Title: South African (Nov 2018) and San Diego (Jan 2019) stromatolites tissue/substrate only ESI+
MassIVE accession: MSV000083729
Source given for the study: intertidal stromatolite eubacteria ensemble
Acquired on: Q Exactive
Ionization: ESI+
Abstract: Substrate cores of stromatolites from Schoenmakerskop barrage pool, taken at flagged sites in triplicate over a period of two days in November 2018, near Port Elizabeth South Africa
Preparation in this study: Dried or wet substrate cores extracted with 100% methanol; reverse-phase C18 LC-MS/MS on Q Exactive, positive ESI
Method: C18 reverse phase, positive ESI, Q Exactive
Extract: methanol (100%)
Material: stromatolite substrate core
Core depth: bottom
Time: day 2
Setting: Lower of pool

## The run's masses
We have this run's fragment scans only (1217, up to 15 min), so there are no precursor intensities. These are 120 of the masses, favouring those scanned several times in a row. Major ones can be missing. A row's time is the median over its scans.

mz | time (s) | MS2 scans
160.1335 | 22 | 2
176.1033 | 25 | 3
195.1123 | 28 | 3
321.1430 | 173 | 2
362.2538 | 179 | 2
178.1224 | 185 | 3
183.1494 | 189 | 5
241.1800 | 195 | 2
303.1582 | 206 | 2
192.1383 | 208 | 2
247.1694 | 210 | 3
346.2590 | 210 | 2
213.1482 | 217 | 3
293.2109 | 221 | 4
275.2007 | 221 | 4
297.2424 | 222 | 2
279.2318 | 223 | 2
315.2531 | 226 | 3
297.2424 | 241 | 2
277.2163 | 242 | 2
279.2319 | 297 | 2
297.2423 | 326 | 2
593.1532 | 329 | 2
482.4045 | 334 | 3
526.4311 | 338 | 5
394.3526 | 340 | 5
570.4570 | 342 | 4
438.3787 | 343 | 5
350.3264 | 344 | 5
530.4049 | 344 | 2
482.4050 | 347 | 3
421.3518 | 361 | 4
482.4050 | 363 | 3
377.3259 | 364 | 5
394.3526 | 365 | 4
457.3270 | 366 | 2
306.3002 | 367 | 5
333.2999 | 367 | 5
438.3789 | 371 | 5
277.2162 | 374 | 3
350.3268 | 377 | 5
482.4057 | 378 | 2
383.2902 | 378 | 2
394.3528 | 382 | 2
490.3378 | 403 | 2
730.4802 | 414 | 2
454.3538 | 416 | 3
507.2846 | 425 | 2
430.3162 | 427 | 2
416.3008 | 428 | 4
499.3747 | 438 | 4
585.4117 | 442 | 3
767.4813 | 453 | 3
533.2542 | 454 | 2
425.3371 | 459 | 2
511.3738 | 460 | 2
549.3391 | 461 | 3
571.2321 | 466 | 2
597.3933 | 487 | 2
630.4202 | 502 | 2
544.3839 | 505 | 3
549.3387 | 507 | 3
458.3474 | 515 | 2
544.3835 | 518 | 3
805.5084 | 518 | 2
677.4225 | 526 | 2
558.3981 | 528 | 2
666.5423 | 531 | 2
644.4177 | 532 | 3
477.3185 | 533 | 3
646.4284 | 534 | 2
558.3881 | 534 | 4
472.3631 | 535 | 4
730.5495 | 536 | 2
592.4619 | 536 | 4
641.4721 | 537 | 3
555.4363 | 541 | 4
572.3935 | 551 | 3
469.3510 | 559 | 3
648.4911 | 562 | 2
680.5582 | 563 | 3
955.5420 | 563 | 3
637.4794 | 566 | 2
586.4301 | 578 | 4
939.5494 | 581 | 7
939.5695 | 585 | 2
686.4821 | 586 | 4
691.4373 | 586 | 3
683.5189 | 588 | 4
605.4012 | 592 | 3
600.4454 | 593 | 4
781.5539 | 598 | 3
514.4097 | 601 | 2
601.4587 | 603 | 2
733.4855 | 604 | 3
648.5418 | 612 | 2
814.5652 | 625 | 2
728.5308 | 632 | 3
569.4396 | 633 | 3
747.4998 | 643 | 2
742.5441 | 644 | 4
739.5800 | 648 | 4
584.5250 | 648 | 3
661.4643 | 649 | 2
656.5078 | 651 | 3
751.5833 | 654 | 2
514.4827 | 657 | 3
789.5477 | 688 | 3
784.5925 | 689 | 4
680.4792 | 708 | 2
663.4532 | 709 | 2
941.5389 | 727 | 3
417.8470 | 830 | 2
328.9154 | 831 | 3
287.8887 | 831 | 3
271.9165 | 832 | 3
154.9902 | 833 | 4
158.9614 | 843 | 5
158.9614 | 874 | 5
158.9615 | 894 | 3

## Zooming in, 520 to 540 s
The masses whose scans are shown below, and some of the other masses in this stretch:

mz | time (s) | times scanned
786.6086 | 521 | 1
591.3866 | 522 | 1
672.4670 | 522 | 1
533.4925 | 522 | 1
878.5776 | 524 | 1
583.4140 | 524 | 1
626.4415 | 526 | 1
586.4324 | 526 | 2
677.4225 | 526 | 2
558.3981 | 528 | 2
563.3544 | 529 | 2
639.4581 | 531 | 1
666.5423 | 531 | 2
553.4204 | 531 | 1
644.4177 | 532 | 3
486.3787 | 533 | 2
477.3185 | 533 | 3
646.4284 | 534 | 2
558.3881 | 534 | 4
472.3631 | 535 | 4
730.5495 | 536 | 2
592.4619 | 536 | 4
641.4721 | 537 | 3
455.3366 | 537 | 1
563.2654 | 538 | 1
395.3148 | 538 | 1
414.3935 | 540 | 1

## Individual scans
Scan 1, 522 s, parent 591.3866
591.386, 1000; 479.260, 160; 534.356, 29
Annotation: C32H56NaO8+; most likely C32H56O8 as [M+Na]+. No structure assigned. This ion alone may not settle the call.
Fragment ions: m/z 479.260 C24H40NaO8+ | m/z 591.386 precursor

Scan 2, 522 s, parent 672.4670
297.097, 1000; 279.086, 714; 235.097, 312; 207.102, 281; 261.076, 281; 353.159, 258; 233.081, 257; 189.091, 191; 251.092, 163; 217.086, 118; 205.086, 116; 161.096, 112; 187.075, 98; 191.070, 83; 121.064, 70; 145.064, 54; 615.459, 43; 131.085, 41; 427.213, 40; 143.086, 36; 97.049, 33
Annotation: Ion formula probably C36H66NO10+. This ion alone may not settle the call.
Fragment ions: m/z 121.064 C8H9O+ | m/z 131.085 C10H11+ | m/z 145.064 C10H9O+ | m/z 161.096 C11H13O+ | m/z 187.075 C12H11O2+ | m/z 189.091 C12H13O2+ | m/z 191.070 C11H11O3+ | m/z 205.086 C12H13O3+ | m/z 207.102 C12H15O3+ | m/z 217.086 C13H13O3+ | m/z 233.081 C13H13O4+ | m/z 235.097 C13H15O4+ | m/z 251.092 C13H15O5+ | m/z 261.076 C14H13O5+ | m/z 279.086 C14H15O6+ | m/z 297.097 C14H17O7+ | m/z 353.159 C18H25O7+

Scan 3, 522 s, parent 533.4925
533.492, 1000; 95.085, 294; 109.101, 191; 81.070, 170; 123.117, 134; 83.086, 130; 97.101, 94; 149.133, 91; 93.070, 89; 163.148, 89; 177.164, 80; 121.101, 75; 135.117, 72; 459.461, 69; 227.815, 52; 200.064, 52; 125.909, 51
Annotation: Ion formula probably C35H65O3+.
Fragment ions: m/z 81.070 C6H9+ | m/z 83.086 C6H11+ | m/z 93.070 C7H9+ | m/z 95.085 C7H11+ | m/z 97.101 C7H13+ | m/z 109.101 C8H13+ | m/z 121.101 C9H13+ | m/z 123.117 C9H15+ | m/z 135.117 C10H15+ | m/z 149.133 C11H17+ | m/z 163.148 C12H19+ | m/z 177.164 C13H21+ | m/z 533.492 precursor

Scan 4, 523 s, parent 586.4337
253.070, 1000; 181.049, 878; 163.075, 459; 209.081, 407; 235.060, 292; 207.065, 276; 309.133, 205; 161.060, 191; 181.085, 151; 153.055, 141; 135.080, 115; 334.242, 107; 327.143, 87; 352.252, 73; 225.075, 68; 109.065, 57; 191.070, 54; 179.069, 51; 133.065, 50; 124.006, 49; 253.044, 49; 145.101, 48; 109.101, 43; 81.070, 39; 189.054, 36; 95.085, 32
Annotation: Elutes with scan 1, and together they fit one molecule, C32H56O8, as [M+Na]+ there and [M+NH4]+ here. That would make the ion C32H60NO8+.
Fragment ions: m/z 109.065 C7H9O+ | m/z 109.101 C8H13+ | m/z 133.065 C9H9O+ | m/z 135.080 C9H11O+ | m/z 145.101 C11H13+ | m/z 153.055 C8H9O3+ | m/z 161.060 C10H9O2+ | m/z 163.075 C10H11O2+ | m/z 179.069 C10H11O3+ | m/z 181.049 C9H9O4+ | m/z 181.085 C10H13O3+ | m/z 191.070 C11H11O3+ | m/z 207.065 C11H11O4+ | m/z 209.081 C11H13O4+ | m/z 225.075 C11H13O5+ | m/z 235.060 C12H11O5+ | m/z 253.070 C12H13O6+ | m/z 309.133 C16H21O6+

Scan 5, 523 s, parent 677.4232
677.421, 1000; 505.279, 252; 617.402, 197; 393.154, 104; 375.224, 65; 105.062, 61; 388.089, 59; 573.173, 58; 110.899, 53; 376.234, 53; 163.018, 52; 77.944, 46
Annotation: Ion formula probably C36H62NaO10+.
Fragment ions: m/z 505.279 C26H42NaO8+ | m/z 617.402 C34H58NaO8+ (C2H4O2 lost) | m/z 677.421 precursor

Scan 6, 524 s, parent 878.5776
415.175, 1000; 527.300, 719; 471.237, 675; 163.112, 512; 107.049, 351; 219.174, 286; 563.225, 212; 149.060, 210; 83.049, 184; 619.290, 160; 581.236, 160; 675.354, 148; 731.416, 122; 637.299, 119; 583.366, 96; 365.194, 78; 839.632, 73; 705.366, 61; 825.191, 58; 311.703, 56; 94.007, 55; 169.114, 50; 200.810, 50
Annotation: C52H80NO10+; most likely C52H76O10 as [M+NH4]+. No structure assigned.
Fragment ions: m/z 83.049 C5H7O+ | m/z 107.049 C7H7O+ | m/z 149.060 C9H9O2+ | m/z 163.112 C11H15O+ | m/z 219.174 C15H23O+ | m/z 415.175 C23H27O7+ | m/z 471.237 C27H35O7+ | m/z 527.300 C31H43O7+ | m/z 581.236 C32H37O10+ | m/z 637.299 C36H45O10+

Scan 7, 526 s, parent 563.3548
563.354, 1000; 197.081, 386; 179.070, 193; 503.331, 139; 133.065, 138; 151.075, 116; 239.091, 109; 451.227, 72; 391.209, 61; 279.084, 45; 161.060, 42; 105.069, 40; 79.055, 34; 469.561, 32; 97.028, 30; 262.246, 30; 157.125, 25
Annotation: C30H52NaO8+; most likely C30H52O8 as [M+Na]+. No structure assigned. This ion alone may not settle the call.
Fragment ions: m/z 79.055 C6H7+ | m/z 97.028 C5H5O2+ | m/z 105.069 C8H9+ | m/z 133.065 C9H9O+ | m/z 151.075 C9H11O2+ | m/z 161.060 C10H9O2+ | m/z 179.070 C10H11O3+ | m/z 197.081 C10H13O4+ | m/z 239.091 C12H15O5+ | m/z 279.084 C12H16NaO6+ | m/z 391.209 C20H32NaO6+ | m/z 563.354 precursor

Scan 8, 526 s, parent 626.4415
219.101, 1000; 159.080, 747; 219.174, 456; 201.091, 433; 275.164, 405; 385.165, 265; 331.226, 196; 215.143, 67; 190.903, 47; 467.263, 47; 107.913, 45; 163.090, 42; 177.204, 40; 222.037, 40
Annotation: Tentatively CC(C)(C)c1cc(CCC(=O)OCC=CCOC(=O)CCc2cc(C(C)(C)C)c(O)c(C(C)(C)C)c2)cc(C(C)(C)C)c1O (C38H56O6, [M+NH4]+).
Candidates for C38H56O6 [M+NH4]+, with the chance of each: CC(C)(C)c1cc(CCC(=O)OCC=CCOC(=O)CCc2cc(C(C)(C)C)c(O)c(C(C)(C)C)c2)cc(C(C)(C)C)c1O, p=54% | something else, p=46%
Fragment ions: m/z 159.080 C11H11O+ | m/z 201.091 C13H13O2+ | m/z 215.143 C15H19O+ | m/z 219.101 C13H15O3+ | m/z 219.174 C15H23O+ | m/z 275.164 C17H23O3+ | m/z 331.226 C21H31O3+ | m/z 385.165 C22H25O6+

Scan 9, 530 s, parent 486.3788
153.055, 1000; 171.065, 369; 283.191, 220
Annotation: The ion is C27H52NO6+.
Fragment ions: m/z 153.055 C8H9O3+ | m/z 171.065 C8H11O4+ | m/z 283.191 C16H27O4+

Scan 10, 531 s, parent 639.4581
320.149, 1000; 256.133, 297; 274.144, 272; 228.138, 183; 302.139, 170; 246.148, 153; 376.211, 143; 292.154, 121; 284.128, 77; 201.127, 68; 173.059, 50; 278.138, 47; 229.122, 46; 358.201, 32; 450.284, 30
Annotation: Ranked ion formulas (unconfirmed): C35H63N2O8+, score 0.54. If C35H63N2O8+: peaks explained: 320.149 C17H22NO5+, 302.139 C17H20NO4+, 292.154 C16H22NO4+, 284.128 C17H18NO3+, 278.138 C15H20NO4+, 274.144 C16H20NO3+, 256.133 C16H18NO2+, 246.148 C15H20NO2+, 229.122 C15H17O2+, 228.138 C15H18NO+, 201.127 C14H17O+, 173.059 C11H9O2+. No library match.

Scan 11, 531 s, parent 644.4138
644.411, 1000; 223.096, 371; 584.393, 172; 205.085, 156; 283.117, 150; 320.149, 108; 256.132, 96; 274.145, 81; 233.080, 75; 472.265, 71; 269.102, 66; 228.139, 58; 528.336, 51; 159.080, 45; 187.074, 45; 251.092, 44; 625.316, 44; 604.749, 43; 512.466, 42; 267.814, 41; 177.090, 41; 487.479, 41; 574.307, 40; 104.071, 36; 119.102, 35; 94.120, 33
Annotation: Neutral losses: C2H4O2 to 584.393. Low-mass fragments fit 104.071 C4H10NO2+. Ranked ion formulas (unconfirmed): C30H63NO11P+, score 0.29; C35H59NNaO8+, score 0.15. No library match.

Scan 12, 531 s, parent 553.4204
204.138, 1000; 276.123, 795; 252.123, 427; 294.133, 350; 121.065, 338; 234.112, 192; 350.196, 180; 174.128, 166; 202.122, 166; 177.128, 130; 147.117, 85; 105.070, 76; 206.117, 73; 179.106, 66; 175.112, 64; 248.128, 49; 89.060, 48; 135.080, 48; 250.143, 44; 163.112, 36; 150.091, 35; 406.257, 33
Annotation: Ranked ion formulas (unconfirmed): C31H57N2O6+, score 0.76. If right, neutral C31H53NO6, [M+NH4]+. If C31H57N2O6+: assigned product ions: 294.133 C15H20NO5+, 276.123 C15H18NO4+, 252.123 C13H18NO4+, 250.143 C14H20NO3+, 248.128 C14H18NO3+, 234.112 C13H16NO3+, 206.117 C12H16NO2+, 204.138 C13H18NO+, 202.122 C13H16NO+, 179.106 C11H15O2+, 177.128 C12H17O+, 175.112 C12H15O+, 174.128 C12H16N+, 147.117 C11H15+, 135.080 C9H11O+, 121.065 C8H9O+, 105.070 C8H9+. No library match.

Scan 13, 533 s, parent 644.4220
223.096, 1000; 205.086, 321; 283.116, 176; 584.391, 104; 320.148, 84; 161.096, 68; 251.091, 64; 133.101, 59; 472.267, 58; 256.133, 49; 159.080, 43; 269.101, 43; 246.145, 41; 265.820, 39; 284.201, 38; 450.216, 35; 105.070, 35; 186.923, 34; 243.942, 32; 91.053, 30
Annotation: Low-mass fragments fit 133.101 C10H13+. No confident formula. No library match.

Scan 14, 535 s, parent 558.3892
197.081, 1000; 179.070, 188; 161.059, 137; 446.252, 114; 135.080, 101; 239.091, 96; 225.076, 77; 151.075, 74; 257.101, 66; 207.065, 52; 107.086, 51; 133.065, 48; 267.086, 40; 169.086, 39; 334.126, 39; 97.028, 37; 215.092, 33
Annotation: Low-mass fragments fit 107.086 C8H11+. Ranked ion formulas (unconfirmed): C28H58NNaO6P+, score 0.13. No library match.

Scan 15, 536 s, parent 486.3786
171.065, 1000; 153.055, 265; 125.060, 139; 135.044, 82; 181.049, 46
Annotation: Ion formula probably C27H52NO6+. A better scan would help confirm this.
Fragment ions: m/z 125.060 C7H9O2+ | m/z 135.044 C8H7O2+ | m/z 153.055 C8H9O3+ | m/z 171.065 C8H11O4+ | m/z 181.049 C9H9O4+

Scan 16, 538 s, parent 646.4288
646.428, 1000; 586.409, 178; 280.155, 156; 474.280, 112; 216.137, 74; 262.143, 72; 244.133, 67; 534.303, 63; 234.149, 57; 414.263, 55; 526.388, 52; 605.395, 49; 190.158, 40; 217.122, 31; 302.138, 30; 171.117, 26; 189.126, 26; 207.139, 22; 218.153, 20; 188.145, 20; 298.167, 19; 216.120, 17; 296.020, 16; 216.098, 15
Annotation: C35H61NNaO8+; most likely C35H61NO8 as [M+Na]+. No structure assigned.
Fragment ions: m/z 171.117 C13H15+ | m/z 189.126 C13H17O+ | m/z 190.158 C13H20N+ | m/z 207.139 C13H19O2+ | m/z 216.098 C11H15NNaO2+ | m/z 216.120 C8H19NNaO4+ | m/z 216.137 C14H18NO+ | m/z 217.122 C14H17O2+ | m/z 234.149 C14H20NO2+ | m/z 244.133 C15H18NO2+ | m/z 262.143 C15H20NO3+ | m/z 280.155 C15H22NO4+ | m/z 414.263 C23H37NNaO4+ | m/z 534.303 C27H45NNaO8+ | m/z 586.409 C33H57NNaO6+ (C2H4O2 lost) | m/z 646.428 precursor

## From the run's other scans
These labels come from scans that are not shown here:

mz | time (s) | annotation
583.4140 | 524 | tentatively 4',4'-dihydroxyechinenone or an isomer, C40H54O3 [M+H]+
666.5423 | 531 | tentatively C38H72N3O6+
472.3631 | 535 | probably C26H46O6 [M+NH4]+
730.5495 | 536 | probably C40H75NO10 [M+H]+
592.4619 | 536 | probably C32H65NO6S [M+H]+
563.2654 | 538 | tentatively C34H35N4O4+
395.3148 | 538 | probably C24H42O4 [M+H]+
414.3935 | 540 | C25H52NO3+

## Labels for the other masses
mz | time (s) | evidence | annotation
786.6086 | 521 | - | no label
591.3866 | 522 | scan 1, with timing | probably [M+Na]+ of the molecule that gives 586.4324 (C32H56O8)
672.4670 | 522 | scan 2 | tentatively C36H66NO10+
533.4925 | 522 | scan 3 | tentatively C35H65O3+
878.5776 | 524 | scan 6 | probably C52H76O10 [M+NH4]+
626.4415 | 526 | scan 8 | tentatively CC(C)(C)c1cc(CCC(=O)OCC=CCOC(=O)CCc2cc(C(C)(C)C)c(O)c(C(C)(C)C)c2)cc(C(C)(C)C)c1O, C38H56O6 [M+NH4]+, usually a lab contaminant
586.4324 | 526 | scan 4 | probably C32H56O8 [M+NH4]+
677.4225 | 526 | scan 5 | tentatively C36H62NaO10+
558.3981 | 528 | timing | probably [M+NH4]+ of the molecule that gives 563.3544 (C30H52O8)
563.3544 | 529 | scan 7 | probably C30H52O8 [M+Na]+
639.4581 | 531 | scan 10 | no label
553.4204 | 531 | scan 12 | no label
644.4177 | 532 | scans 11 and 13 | no label
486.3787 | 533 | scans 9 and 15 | C27H52NO6+
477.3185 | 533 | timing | probably [M+Na]+ of the molecule that gives 472.3631 (C26H46O6)
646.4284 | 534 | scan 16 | probably C35H61NO8 [M+Na]+
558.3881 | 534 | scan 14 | no label
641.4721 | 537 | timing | probably [M+NH4]+ of the molecule that gives 646.4284 (C35H61NO8)
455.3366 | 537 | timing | probably [M+H]+ of the molecule that gives 472.3631 (C26H46O6)

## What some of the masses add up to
- At 526 s, 2 masses probably come from one molecule, C32H56O8: 586.4324 [M+NH4]+ and 591.3866 [M+Na]+.
- At 529 s, 2 masses probably come from one molecule, C30H52O8: 563.3544 [M+Na]+ and 558.3981 [M+NH4]+.
- At 534 s, 2 masses probably come from one molecule, C35H61NO8: 646.4284 [M+Na]+ and 641.4721 [M+NH4]+.
- At 535 s, 3 masses probably come from one molecule, C26H46O6: 472.3631 [M+NH4]+, 455.3366 [M+H]+ and 477.3185 [M+Na]+.